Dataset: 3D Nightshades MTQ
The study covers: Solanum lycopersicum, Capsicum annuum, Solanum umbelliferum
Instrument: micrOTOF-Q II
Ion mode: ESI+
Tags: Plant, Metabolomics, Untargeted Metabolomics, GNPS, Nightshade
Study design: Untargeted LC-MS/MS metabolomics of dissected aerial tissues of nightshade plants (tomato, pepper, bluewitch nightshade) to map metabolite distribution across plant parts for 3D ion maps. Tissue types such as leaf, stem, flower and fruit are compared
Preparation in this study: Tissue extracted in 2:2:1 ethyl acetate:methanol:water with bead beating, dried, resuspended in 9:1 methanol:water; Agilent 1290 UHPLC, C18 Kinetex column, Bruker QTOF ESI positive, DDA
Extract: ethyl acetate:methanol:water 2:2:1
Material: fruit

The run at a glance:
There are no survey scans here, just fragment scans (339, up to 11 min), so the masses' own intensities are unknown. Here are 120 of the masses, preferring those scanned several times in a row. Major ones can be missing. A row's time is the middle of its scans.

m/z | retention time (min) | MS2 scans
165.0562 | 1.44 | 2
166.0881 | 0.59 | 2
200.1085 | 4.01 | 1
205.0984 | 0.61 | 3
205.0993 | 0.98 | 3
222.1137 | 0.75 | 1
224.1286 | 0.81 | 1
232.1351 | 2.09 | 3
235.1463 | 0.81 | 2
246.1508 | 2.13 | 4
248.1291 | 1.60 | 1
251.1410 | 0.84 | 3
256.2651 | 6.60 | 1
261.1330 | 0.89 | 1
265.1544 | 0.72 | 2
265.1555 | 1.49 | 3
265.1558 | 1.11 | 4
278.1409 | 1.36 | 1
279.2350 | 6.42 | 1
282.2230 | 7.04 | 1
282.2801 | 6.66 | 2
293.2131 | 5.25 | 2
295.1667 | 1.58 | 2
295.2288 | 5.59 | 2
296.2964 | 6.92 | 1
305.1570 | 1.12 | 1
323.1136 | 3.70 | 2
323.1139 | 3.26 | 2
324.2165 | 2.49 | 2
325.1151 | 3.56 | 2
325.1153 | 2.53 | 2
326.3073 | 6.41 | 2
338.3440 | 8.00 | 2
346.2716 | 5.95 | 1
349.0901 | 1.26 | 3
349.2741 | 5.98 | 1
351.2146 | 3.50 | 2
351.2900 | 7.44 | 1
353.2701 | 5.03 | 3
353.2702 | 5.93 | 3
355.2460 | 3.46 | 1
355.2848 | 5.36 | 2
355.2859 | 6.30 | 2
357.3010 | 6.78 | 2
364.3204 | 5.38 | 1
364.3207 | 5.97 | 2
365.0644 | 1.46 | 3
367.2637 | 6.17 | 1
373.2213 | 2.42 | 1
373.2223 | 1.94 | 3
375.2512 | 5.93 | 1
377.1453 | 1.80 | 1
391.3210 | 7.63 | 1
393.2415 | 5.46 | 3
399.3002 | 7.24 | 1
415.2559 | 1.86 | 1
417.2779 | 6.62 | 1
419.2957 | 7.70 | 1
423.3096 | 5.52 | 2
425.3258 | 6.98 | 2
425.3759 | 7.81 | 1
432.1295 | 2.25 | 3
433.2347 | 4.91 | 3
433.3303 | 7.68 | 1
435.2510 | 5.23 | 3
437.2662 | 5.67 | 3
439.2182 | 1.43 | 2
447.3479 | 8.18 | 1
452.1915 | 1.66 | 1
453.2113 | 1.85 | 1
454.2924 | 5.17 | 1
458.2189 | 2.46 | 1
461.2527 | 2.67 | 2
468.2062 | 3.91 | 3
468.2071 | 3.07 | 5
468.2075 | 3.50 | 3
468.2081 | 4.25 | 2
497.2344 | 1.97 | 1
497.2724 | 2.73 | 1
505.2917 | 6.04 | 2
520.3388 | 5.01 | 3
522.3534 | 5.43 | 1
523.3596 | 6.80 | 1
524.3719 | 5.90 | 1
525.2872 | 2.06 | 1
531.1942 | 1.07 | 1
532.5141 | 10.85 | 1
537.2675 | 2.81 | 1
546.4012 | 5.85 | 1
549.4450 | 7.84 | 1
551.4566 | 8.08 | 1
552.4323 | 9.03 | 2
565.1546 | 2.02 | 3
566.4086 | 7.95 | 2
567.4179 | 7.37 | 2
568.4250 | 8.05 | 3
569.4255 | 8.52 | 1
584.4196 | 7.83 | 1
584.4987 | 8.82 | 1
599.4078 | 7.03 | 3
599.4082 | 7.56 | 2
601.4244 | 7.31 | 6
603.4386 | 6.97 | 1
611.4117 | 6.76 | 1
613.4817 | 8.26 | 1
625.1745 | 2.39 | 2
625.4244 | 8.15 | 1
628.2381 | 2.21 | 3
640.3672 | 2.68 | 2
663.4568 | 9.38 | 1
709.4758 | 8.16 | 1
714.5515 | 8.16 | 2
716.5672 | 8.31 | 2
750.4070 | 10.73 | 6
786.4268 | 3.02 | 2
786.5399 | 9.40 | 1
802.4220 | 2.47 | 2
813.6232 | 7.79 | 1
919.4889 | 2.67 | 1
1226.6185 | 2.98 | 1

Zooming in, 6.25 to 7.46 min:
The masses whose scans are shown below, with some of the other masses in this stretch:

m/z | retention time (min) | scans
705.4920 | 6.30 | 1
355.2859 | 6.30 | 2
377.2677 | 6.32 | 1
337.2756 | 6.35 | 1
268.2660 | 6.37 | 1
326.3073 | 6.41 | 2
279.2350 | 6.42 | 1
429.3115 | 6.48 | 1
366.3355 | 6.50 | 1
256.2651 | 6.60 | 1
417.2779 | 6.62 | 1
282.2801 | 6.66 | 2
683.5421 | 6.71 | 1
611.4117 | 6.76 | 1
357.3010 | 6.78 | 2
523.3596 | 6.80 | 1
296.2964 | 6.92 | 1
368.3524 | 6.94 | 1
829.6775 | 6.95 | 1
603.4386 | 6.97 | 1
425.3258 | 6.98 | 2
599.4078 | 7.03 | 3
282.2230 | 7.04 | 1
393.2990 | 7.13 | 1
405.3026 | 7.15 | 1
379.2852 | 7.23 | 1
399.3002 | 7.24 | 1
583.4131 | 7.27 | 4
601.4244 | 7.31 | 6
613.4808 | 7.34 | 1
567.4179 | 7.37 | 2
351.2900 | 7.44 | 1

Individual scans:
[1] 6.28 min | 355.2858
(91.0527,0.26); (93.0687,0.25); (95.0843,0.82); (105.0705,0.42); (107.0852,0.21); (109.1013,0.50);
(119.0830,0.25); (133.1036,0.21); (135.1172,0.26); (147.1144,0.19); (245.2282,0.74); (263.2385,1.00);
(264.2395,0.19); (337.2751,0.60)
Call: Likely formula C21H38O4 ([M+H]+, ion C21H39O4+). Estimated probability 0.93. Class: Fatty Acyls.
Peaks: m/z 91.0527 C7H7+; m/z 93.0687 C7H9+; m/z 95.0843 C7H11+; m/z 105.0705 C8H9+; m/z 107.0852 C8H11+; m/z 109.1013 C8H13+; m/z 133.1036 C10H13+; m/z 135.1172 C10H15+; m/z 245.2282 C18H29+; m/z 263.2385 C18H31O+ loss of C3H8O3; m/z 337.2751 C21H37O3+ loss of H2O

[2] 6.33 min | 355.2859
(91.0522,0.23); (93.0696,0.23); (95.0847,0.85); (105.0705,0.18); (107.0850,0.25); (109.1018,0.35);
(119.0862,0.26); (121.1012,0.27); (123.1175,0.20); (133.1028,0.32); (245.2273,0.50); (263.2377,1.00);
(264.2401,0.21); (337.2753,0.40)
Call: Likely formula C21H38O4 ([M+H]+, ion C21H39O4+). Estimated probability 0.88.
Peaks: m/z 93.0696 C7H9+; m/z 95.0847 C7H11+; m/z 105.0705 C8H9+; m/z 107.0850 C8H11+; m/z 109.1018 C8H13+; m/z 119.0862 C9H11+; m/z 121.1012 C9H13+; m/z 123.1175 C9H15+; m/z 133.1028 C10H13+; m/z 245.2273 C18H29+; m/z 263.2377 C18H31O+ loss of C3H8O3; m/z 337.2753 C21H37O3+ loss of H2O

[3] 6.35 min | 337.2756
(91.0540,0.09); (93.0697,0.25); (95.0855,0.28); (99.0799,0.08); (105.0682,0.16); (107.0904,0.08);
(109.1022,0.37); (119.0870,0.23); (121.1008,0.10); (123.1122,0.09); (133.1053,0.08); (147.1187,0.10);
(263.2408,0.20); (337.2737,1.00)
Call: Appears at about the same time as scan 1, and the two masses fit one molecule, C21H38O4, as [M+H]+ there and [M+H-H2O]+ here. The ion is then C21H37O3+.
Peaks: m/z 91.0540 C7H7+; m/z 93.0697 C7H9+; m/z 95.0855 C7H11+; m/z 99.0799 C6H11O+; m/z 109.1022 C8H13+; m/z 119.0870 C9H11+; m/z 121.1008 C9H13+; m/z 147.1187 C11H15+; m/z 263.2408 C18H31O+ loss of C3H6O2; m/z 337.2737 C21H37O3+ precursor
Candidates for C21H36O3 [M+H]+, with the chance of each: Pregnanetriol, CC(O)C1(O)CCC2C3CCC4CC(O)CCC4(C)C3CCC21C (0.23); none of these (0.77)

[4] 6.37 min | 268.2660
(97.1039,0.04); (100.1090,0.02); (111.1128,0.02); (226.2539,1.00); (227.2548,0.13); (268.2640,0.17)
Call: Tentative composition C17H34NO+. This scan alone may not settle the call. Estimated probability 0.80.
Peaks: m/z 226.2539 C15H32N+ loss of C2H2O; m/z 268.2640 C17H34NO+ precursor

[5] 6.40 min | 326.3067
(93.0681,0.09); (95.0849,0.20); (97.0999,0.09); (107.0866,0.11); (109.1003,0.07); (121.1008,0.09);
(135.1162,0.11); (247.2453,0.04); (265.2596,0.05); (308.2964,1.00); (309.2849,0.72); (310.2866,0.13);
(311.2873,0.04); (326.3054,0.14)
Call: Lipid NAE 18:1 (C20H39NO2, [M+H]+); chains and positions are not fixed. Estimated probability 0.92.
Peaks: m/z 95.0849 C7H11+; m/z 97.0999 C7H13+; m/z 107.0866 C8H11+; m/z 109.1003 C8H13+; m/z 121.1008 C9H13+; m/z 135.1162 C10H15+; m/z 247.2453 C18H31+; m/z 308.2964 C20H38NO+ loss of H2O; m/z 326.3054 C20H40NO2+ precursor

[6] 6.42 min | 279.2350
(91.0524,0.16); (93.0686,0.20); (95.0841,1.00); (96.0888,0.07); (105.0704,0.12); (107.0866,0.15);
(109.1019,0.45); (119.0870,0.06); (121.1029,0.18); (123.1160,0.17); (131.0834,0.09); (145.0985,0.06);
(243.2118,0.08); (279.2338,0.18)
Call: Tentative composition C18H31O2+. Estimated probability 0.80.
Peaks: m/z 93.0686 C7H9+; m/z 95.0841 C7H11+; m/z 105.0704 C8H9+; m/z 107.0866 C8H11+; m/z 109.1019 C8H13+; m/z 119.0870 C9H11+; m/z 121.1029 C9H13+; m/z 123.1160 C9H15+; m/z 243.2118 C18H27+ loss of 2 H2O; m/z 279.2338 C18H31O2+ precursor

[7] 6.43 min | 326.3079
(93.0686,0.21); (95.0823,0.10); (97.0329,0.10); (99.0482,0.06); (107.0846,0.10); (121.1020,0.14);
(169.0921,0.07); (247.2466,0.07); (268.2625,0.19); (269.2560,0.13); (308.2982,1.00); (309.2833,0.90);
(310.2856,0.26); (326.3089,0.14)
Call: Likely formula C20H39NO2 ([M+H]+, ion C20H40NO2+). Estimated probability 0.81.
Peaks: m/z 93.0686 C7H9+; m/z 107.0846 C8H11+; m/z 121.1020 C9H13+; m/z 268.2625 C17H34NO+ loss of C3H6O; m/z 308.2982 C20H38NO+ loss of H2O; m/z 309.2833 C20H37O2+ loss of NH3; m/z 326.3089 C20H40NO2+ precursor

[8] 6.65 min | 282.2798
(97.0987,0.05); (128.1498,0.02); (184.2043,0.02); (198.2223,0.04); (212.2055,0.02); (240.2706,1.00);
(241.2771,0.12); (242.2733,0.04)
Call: Ion formula C18H36NO+; adduct and structure open. Estimated probability 1.00.
Peaks: m/z 240.2706 C16H34N+ loss of C2H2O
Candidates for C18H35NO [M+H]+, with the chance of each: CCCCCCC=CCCCCCCCCNC(C)=O (in silico) (0.16); none of these (0.84)

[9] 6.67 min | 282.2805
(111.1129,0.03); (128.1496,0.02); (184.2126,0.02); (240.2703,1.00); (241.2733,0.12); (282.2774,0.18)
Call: Tentative composition C18H36NO+. Estimated probability 0.55.
Peaks: m/z 240.2703 C16H34N+ loss of C2H2O; m/z 282.2774 C18H36NO+ precursor

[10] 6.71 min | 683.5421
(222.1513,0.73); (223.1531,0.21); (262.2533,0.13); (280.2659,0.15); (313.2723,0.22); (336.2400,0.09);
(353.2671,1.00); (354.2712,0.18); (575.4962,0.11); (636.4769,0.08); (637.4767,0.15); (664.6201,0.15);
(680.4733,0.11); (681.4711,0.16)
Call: Tentative composition C38H76NaO8+. This scan alone may not settle the call.

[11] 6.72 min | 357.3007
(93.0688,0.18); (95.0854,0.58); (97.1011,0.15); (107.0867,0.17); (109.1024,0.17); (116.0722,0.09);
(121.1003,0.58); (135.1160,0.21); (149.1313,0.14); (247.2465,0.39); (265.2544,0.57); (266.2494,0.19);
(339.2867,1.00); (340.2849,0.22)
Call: Ion formula C21H41O4+; adduct and structure open. Estimated probability 1.00. Class: Glycerolipids.
Peaks: m/z 93.0688 C7H9+; m/z 95.0854 C7H11+; m/z 97.1011 C7H13+; m/z 107.0867 C8H11+; m/z 109.1024 C8H13+; m/z 121.1003 C9H13+; m/z 135.1160 C10H15+; m/z 149.1313 C11H17+; m/z 265.2544 C18H33O+ loss of C3H8O3

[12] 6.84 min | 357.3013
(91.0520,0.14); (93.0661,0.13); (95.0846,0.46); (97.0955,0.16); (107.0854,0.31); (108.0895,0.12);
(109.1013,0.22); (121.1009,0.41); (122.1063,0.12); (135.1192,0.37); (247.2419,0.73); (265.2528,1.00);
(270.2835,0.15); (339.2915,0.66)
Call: Tentatively the lipid MG 18:1 (C21H40O4, [M+H]+). Estimated probability 0.59.
Peaks: m/z 95.0846 C7H11+; m/z 107.0854 C8H11+; m/z 109.1013 C8H13+; m/z 121.1009 C9H13+; m/z 135.1192 C10H15+; m/z 247.2419 C18H31+; m/z 265.2528 C18H33O+ loss of C3H8O3; m/z 339.2915 C21H39O3+ loss of H2O

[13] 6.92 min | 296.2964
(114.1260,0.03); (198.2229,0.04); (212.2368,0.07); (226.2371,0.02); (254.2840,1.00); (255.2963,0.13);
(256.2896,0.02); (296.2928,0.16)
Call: Ion formula C19H38NO+; adduct and structure open. Estimated probability 0.97.
Peaks: m/z 198.2229 C13H28N+ loss of C6H10O; m/z 212.2368 C14H30N+ loss of C5H8O; m/z 254.2840 C17H36N+ loss of C2H2O; m/z 296.2928 C19H38NO+ precursor
Candidates for C19H37NO [M+H]+, with the chance of each: CCCCCCCCC=CCCCCCCCNC(C)=O (in silico) (0.19); none of these (0.81)

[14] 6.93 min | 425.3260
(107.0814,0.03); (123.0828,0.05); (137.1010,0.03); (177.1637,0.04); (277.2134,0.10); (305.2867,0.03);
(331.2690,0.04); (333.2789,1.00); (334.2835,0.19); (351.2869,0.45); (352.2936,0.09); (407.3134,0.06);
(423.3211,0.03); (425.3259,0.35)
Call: Likely formula C25H44O5 ([M+H]+, ion C25H45O5+). Estimated probability 0.95. Class: Fatty Acyls.
Peaks: m/z 123.0828 C8H11O+; m/z 333.2789 C22H37O2+ loss of C3H8O3; m/z 351.2869 C22H39O3+ loss of C3H6O2; m/z 407.3134 C25H43O4+ loss of H2O
Candidates for C25H44O5 [M+H]+, with the chance of each: CCCCCc1oc(CCCCCCCCCCC(=O)OCC(O)CO)c(C)c1C (in silico) (0.16); CCCCCc1oc(CCCCCCCCCCC(=O)OC(CO)CO)c(C)c1C (in silico) (0.05); none of these (0.79)

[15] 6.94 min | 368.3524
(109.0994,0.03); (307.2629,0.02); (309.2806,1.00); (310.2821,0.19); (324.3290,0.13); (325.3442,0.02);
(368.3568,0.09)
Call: Likely formula C23H46NO2 ([M]+, ion C23H46NO2+). Estimated probability 0.81.
Peaks: m/z 309.2806 C20H37O2+ loss of C3H9N; m/z 324.3290 C21H42NO+ loss of C2H4O; m/z 368.3568 C23H46NO2+ precursor

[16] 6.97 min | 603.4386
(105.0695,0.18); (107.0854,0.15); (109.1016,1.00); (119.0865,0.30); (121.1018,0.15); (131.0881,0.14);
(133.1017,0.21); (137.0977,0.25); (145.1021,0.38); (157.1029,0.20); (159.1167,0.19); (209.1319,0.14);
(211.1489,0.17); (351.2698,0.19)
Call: Tentative composition C40H59O4+. Estimated probability 0.89. Class: Prenol lipids.
Peaks: m/z 105.0695 C8H9+; m/z 107.0854 C8H11+; m/z 109.1016 C8H13+; m/z 119.0865 C9H11+; m/z 121.1018 C9H13+; m/z 133.1017 C10H13+; m/z 137.0977 C9H13O+; m/z 145.1021 C11H13+; m/z 157.1029 C12H13+; m/z 159.1167 C12H15+; m/z 209.1319 C16H17+; m/z 211.1489 C16H19+; m/z 351.2698 C25H35O+

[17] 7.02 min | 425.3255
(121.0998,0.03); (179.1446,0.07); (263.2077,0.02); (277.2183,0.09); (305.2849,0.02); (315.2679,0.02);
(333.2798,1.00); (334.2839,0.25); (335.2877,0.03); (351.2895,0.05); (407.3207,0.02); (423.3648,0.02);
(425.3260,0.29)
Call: Likely formula C25H44O5 ([M+H]+, ion C25H45O5+). Estimated probability 0.97. Class: Fatty Acyls.
Peaks: m/z 179.1446 C12H19O+; m/z 277.2183 C18H29O2+; m/z 333.2798 C22H37O2+ loss of C3H8O3; m/z 351.2895 C22H39O3+ loss of C3H6O2; m/z 425.3260 C25H45O5+ precursor
Candidates for C25H44O5 [M+H]+, with the chance of each: CCCCCc1oc(CCCCCCCCCCC(=O)OCC(O)CO)c(C)c1C (in silico) (0.16); CCCCCc1oc(CCCCCCCCCCC(=O)OC(CO)CO)c(C)c1C (in silico) (0.05); none of these (0.79)

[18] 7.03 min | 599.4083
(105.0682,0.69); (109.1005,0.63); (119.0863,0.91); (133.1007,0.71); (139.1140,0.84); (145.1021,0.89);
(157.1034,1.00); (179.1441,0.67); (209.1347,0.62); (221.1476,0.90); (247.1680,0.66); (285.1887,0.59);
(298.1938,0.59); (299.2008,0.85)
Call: Tentative composition C40H55O4+. Estimated probability 0.57.
Peaks: m/z 109.1005 C8H13+; m/z 119.0863 C9H11+; m/z 133.1007 C10H13+; m/z 139.1140 C9H15O+; m/z 145.1021 C11H13+; m/z 157.1034 C12H13+; m/z 179.1441 C12H19O+; m/z 209.1347 C16H17+; m/z 247.1680 C16H23O2+; m/z 285.1887 C19H25O2+; m/z 299.2008 C20H27O2+

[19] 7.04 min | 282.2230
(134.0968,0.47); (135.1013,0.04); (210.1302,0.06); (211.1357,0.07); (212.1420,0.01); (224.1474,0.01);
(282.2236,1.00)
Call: [M+H]+ of C20H27N; best candidate, uncertain: N-phenyl-4-(2,4,4-trimethylpentan-2-yl)aniline, CC(C)(C)CC(C)(C)c1ccc(Nc2ccccc2)cc1. Estimated probability 0.57. Class: Benzene and substituted derivatives.
Peaks: m/z 134.0968 C9H12N+; m/z 210.1302 C15H16N+ loss of C5H12; m/z 282.2236 C20H28N+ precursor
Candidates for C20H27N [M+H]+, with the chance of each: N-phenyl-4-(2,4,4-trimethylpentan-2-yl)aniline, CC(C)(C)CC(C)(C)c1ccc(Nc2ccccc2)cc1 (0.57); DBDPA, CC(C)(C)c1ccc(Nc2ccc(C(C)(C)C)cc2)cc1 (0.10); 4-(2-methylheptan-2-yl)-N-phenylaniline, CCCCCC(C)(C)c1ccc(Nc2ccccc2)cc1 (0.06); none of these (0.27)

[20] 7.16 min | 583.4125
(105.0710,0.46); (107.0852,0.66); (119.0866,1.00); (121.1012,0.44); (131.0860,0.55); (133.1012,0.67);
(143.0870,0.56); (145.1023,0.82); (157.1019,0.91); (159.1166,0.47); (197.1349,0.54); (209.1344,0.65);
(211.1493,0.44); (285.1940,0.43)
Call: Likely formula C40H54O3 ([M+H]+, ion C40H55O3+). Estimated probability 0.78. Class: Prenol lipids.
Peaks: m/z 105.0710 C8H9+; m/z 107.0852 C8H11+; m/z 119.0866 C9H11+; m/z 121.1012 C9H13+; m/z 131.0860 C10H11+; m/z 133.1012 C10H13+; m/z 143.0870 C11H11+; m/z 145.1023 C11H13+; m/z 157.1019 C12H13+; m/z 159.1166 C12H15+; m/z 197.1349 C15H17+; m/z 209.1344 C16H17+; m/z 211.1493 C16H19+

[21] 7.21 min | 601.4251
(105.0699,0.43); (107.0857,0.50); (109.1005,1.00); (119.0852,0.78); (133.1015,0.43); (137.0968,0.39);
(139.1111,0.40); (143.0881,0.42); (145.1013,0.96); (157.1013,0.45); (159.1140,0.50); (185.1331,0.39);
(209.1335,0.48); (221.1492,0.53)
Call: Ion formula C40H57O4+; adduct and structure open. Estimated probability 1.00. Class: Prenol lipids.
Peaks: m/z 105.0699 C8H9+; m/z 107.0857 C8H11+; m/z 109.1005 C8H13+; m/z 119.0852 C9H11+; m/z 133.1015 C10H13+; m/z 137.0968 C9H13O+; m/z 139.1111 C9H15O+; m/z 145.1013 C11H13+; m/z 157.1013 C12H13+; m/z 185.1331 C14H17+; m/z 209.1335 C16H17+

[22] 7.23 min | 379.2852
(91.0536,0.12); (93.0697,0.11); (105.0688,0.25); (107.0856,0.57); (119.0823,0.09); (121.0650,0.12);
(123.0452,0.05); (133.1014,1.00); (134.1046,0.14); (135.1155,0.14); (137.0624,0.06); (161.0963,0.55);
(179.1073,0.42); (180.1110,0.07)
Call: Likely formula C23H38O4 ([M+H]+, ion C23H39O4+). Estimated probability 0.81.
Peaks: m/z 91.0536 C7H7+; m/z 93.0697 C7H9+; m/z 105.0688 C8H9+; m/z 107.0856 C8H11+; m/z 121.0650 C8H9O+; m/z 123.0452 C7H7O2+; m/z 133.1014 C10H13+; m/z 135.1155 C10H15+; m/z 161.0963 C11H13O+; m/z 179.1073 C11H15O2+
Candidates for C23H38O4 [M+H]+, with the chance of each: CCCCCCCCCCCC(=O)OC1CC(C)(C)C2=CC(=O)OC2(C)C1 (in silico) (0.19); none of these (0.81)

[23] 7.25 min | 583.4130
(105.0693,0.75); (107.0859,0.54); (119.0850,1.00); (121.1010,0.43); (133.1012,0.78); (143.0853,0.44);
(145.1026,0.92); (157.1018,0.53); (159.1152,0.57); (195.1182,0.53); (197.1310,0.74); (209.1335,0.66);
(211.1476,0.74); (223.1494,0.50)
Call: Ion formula C40H55O3+; adduct and structure open. Estimated probability 0.95. Class: Prenol lipids.
Peaks: m/z 105.0693 C8H9+; m/z 107.0859 C8H11+; m/z 119.0850 C9H11+; m/z 121.1010 C9H13+; m/z 133.1012 C10H13+; m/z 143.0853 C11H11+; m/z 145.1026 C11H13+; m/z 157.1018 C12H13+; m/z 195.1182 C15H15+; m/z 197.1310 C15H17+; m/z 209.1335 C16H17+; m/z 211.1476 C16H19+; m/z 223.1494 C17H19+

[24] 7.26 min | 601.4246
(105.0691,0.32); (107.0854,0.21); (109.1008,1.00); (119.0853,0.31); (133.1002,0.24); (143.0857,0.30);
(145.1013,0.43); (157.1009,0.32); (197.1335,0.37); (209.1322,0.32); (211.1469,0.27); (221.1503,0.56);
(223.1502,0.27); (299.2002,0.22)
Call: Ion formula C40H57O4+; adduct and structure open. Estimated probability 1.00. Class: Prenol lipids.
Peaks: m/z 105.0691 C8H9+; m/z 107.0854 C8H11+; m/z 109.1008 C8H13+; m/z 119.0853 C9H11+; m/z 133.1002 C10H13+; m/z 143.0857 C11H11+; m/z 145.1013 C11H13+; m/z 157.1009 C12H13+; m/z 197.1335 C15H17+; m/z 209.1322 C16H17+; m/z 211.1469 C16H19+; m/z 223.1502 C17H19+; m/z 299.2002 C20H27O2+

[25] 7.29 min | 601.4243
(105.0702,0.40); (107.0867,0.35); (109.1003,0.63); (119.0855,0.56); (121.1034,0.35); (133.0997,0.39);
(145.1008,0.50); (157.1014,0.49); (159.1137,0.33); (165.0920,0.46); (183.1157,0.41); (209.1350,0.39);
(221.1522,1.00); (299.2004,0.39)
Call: Ion formula C40H57O4+; adduct and structure open. Estimated probability 1.00. Class: Prenol lipids.
Peaks: m/z 105.0702 C8H9+; m/z 107.0867 C8H11+; m/z 109.1003 C8H13+; m/z 119.0855 C9H11+; m/z 121.1034 C9H13+; m/z 145.1008 C11H13+; m/z 157.1014 C12H13+; m/z 165.0920 C10H13O2+; m/z 183.1157 C14H15+; m/z 209.1350 C16H17+; m/z 221.1522 C14H21O2+; m/z 299.2004 C20H27O2+

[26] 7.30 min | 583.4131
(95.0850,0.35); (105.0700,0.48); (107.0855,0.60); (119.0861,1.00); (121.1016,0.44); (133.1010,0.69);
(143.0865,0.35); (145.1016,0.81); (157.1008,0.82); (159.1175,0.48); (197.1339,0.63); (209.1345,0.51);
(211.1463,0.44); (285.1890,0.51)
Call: Likely formula C40H54O3 ([M+H]+, ion C40H55O3+). Estimated probability 0.78. Class: Prenol lipids.
Peaks: m/z 95.0850 C7H11+; m/z 105.0700 C8H9+; m/z 107.0855 C8H11+; m/z 119.0861 C9H11+; m/z 121.1016 C9H13+; m/z 133.1010 C10H13+; m/z 143.0865 C11H11+; m/z 145.1016 C11H13+; m/z 157.1008 C12H13+; m/z 159.1175 C12H15+; m/z 197.1339 C15H17+; m/z 209.1345 C16H17+; m/z 285.1890 C19H25O2+

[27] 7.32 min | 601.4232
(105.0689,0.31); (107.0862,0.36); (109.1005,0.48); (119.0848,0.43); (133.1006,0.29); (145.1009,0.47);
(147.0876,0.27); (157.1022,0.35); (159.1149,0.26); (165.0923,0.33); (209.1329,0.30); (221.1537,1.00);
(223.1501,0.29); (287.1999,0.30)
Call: Tentative composition C40H57O4+. Estimated probability 0.84. Class: Prenol lipids.
Peaks: m/z 105.0689 C8H9+; m/z 107.0862 C8H11+; m/z 109.1005 C8H13+; m/z 119.0848 C9H11+; m/z 133.1006 C10H13+; m/z 145.1009 C11H13+; m/z 157.1022 C12H13+; m/z 165.0923 C10H13O2+; m/z 209.1329 C16H17+; m/z 221.1537 C14H21O2+; m/z 223.1501 C17H19+; m/z 287.1999 C19H27O2+
Candidates for C40H56O4 [M+H]+, with the chance of each: 9'-cis-neoxanthin, CC(C=C=C1C(C)(C)CC(O)CC1(C)O)=CC=CC(C)=CC=CC=C(C)C=CC=C(C)C=CC12OC1(C)CC(O)CC2(C)C (0.11); violaxanthin, CC(C=CC=C(C)C=CC12OC1(C)CC(O)CC2(C)C)=CC=CC=C(C)C=CC=C(C)C=CC12OC1(C)CC(O)CC2(C)C (0.09); none of these (0.80)

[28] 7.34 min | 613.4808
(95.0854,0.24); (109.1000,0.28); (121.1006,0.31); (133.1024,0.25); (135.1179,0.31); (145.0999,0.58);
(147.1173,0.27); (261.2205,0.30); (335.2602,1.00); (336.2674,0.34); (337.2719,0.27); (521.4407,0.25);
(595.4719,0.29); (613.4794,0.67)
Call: Likely formula C39H64O5 ([M+H]+, ion C39H65O5+). Estimated probability 0.94. Class: Glycerolipids.
Peaks: m/z 95.0854 C7H11+; m/z 109.1000 C8H13+; m/z 121.1006 C9H13+; m/z 133.1024 C10H13+; m/z 135.1179 C10H15+; m/z 145.0999 C11H13+; m/z 147.1173 C11H15+; m/z 261.2205 C18H29O+; m/z 335.2602 C21H35O3+; m/z 337.2719 C21H37O3+; m/z 521.4407 C36H57O2+ loss of C3H8O3; m/z 595.4719 C39H63O4+ loss of H2O; m/z 613.4794 C39H65O5+ precursor

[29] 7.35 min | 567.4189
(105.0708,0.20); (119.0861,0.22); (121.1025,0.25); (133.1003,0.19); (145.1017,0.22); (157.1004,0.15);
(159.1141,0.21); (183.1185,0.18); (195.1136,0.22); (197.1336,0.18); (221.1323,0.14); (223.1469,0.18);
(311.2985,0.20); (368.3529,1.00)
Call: Tentative composition C40H55O2+. Estimated probability 0.87. Class: Prenol lipids.
Peaks: m/z 105.0708 C8H9+; m/z 119.0861 C9H11+; m/z 121.1025 C9H13+; m/z 133.1003 C10H13+; m/z 145.1017 C11H13+; m/z 157.1004 C12H13+; m/z 183.1185 C14H15+; m/z 197.1336 C15H17+; m/z 221.1323 C17H17+; m/z 223.1469 C17H19+; m/z 311.2985 C20H39O2+

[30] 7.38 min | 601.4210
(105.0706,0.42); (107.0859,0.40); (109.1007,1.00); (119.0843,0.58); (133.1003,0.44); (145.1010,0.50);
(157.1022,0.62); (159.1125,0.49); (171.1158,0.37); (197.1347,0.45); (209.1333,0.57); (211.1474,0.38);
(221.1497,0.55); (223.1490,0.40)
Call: Tentative composition C40H57O4+. Estimated probability 0.83. Class: Prenol lipids.
Peaks: m/z 105.0706 C8H9+; m/z 107.0859 C8H11+; m/z 109.1007 C8H13+; m/z 119.0843 C9H11+; m/z 133.1003 C10H13+; m/z 145.1010 C11H13+; m/z 157.1022 C12H13+; m/z 171.1158 C13H15+; m/z 197.1347 C15H17+; m/z 209.1333 C16H17+; m/z 211.1474 C16H19+; m/z 223.1490 C17H19+

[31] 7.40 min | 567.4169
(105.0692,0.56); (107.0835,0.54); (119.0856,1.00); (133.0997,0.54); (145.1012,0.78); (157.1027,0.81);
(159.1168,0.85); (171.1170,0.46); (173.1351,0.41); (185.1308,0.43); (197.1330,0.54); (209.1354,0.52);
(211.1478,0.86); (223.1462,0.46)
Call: Likely formula C40H54O2 ([M+H]+, ion C40H55O2+). Estimated probability 0.81. Class: Prenol lipids.
Peaks: m/z 105.0692 C8H9+; m/z 119.0856 C9H11+; m/z 145.1012 C11H13+; m/z 157.1027 C12H13+; m/z 159.1168 C12H15+; m/z 171.1170 C13H15+; m/z 173.1351 C13H17+; m/z 197.1330 C15H17+; m/z 209.1354 C16H17+; m/z 211.1478 C16H19+
Candidates for C40H54O2 [M+H]+, with the chance of each: Diatoxanthin, CC(C#CC1=C(C)CC(O)CC1(C)C)=CC=CC(C)=CC=CC=C(C)C=CC=C(C)C=CC1=C(C)CC(O)CC1(C)C (0.10); none of these (0.90)

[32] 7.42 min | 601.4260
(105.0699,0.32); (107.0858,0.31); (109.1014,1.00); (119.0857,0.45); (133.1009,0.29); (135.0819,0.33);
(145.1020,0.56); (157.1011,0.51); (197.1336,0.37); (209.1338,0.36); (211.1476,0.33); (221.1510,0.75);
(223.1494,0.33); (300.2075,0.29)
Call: Ion formula C40H57O4+; adduct and structure open. Estimated probability 1.00. Class: Prenol lipids.
Peaks: m/z 105.0699 C8H9+; m/z 107.0858 C8H11+; m/z 109.1014 C8H13+; m/z 119.0857 C9H11+; m/z 133.1009 C10H13+; m/z 135.0819 C9H11O+; m/z 145.1020 C11H13+; m/z 157.1011 C12H13+; m/z 197.1336 C15H17+; m/z 209.1338 C16H17+; m/z 211.1476 C16H19+; m/z 223.1494 C17H19+

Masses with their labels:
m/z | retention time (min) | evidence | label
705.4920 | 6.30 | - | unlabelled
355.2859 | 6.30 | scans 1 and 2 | probably C21H38O4 [M+H]+
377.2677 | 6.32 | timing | probably [M+Na]+ of the molecule that gives 355.2859 (C21H38O4)
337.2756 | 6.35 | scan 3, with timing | probably [M+H-H2O]+ of the molecule that gives 355.2859 (C21H38O4)
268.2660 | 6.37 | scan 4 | tentatively C17H34NO+
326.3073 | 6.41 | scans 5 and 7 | NAE 18:1, C20H39NO2 [M+H]+
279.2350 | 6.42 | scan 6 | tentatively C18H31O2+
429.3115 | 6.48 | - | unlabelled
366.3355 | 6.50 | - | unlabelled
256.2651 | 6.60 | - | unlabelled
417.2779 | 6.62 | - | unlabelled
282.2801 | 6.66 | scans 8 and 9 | C18H36NO+
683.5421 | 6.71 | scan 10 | tentatively C38H76NaO8+
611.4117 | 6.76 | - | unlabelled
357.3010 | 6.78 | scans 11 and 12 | tentatively MG 18:1, C21H40O4 [M+H]+
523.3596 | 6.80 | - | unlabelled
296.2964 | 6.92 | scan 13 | C19H38NO+
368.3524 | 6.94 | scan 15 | probably C23H46NO2 [M]+
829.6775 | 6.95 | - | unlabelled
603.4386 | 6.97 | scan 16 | tentatively C40H59O4+
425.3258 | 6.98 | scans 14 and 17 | probably C25H44O5 [M+H]+
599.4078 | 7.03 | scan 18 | tentatively C40H55O4+
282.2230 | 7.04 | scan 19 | tentatively N-phenyl-4-(2,4,4-trimethylpentan-2-yl)aniline, C20H27N [M+H]+, usually a lab contaminant
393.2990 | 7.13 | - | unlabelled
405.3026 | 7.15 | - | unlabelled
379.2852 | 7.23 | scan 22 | probably C23H38O4 [M+H]+
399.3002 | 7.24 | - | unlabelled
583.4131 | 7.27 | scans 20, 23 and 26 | probably C40H54O3 [M+H]+
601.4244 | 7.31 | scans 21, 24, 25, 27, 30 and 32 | C40H57O4+
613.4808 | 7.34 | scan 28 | probably C39H64O5 [M+H]+
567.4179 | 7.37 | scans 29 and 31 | probably C40H54O2 [M+H]+
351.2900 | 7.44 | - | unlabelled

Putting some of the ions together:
- At 6.30 min, 3 masses probably come from one molecule, C21H38O4: 355.2859 [M+H]+, 377.2677 [M+Na]+ and 337.2756 [M+H-H2O]+.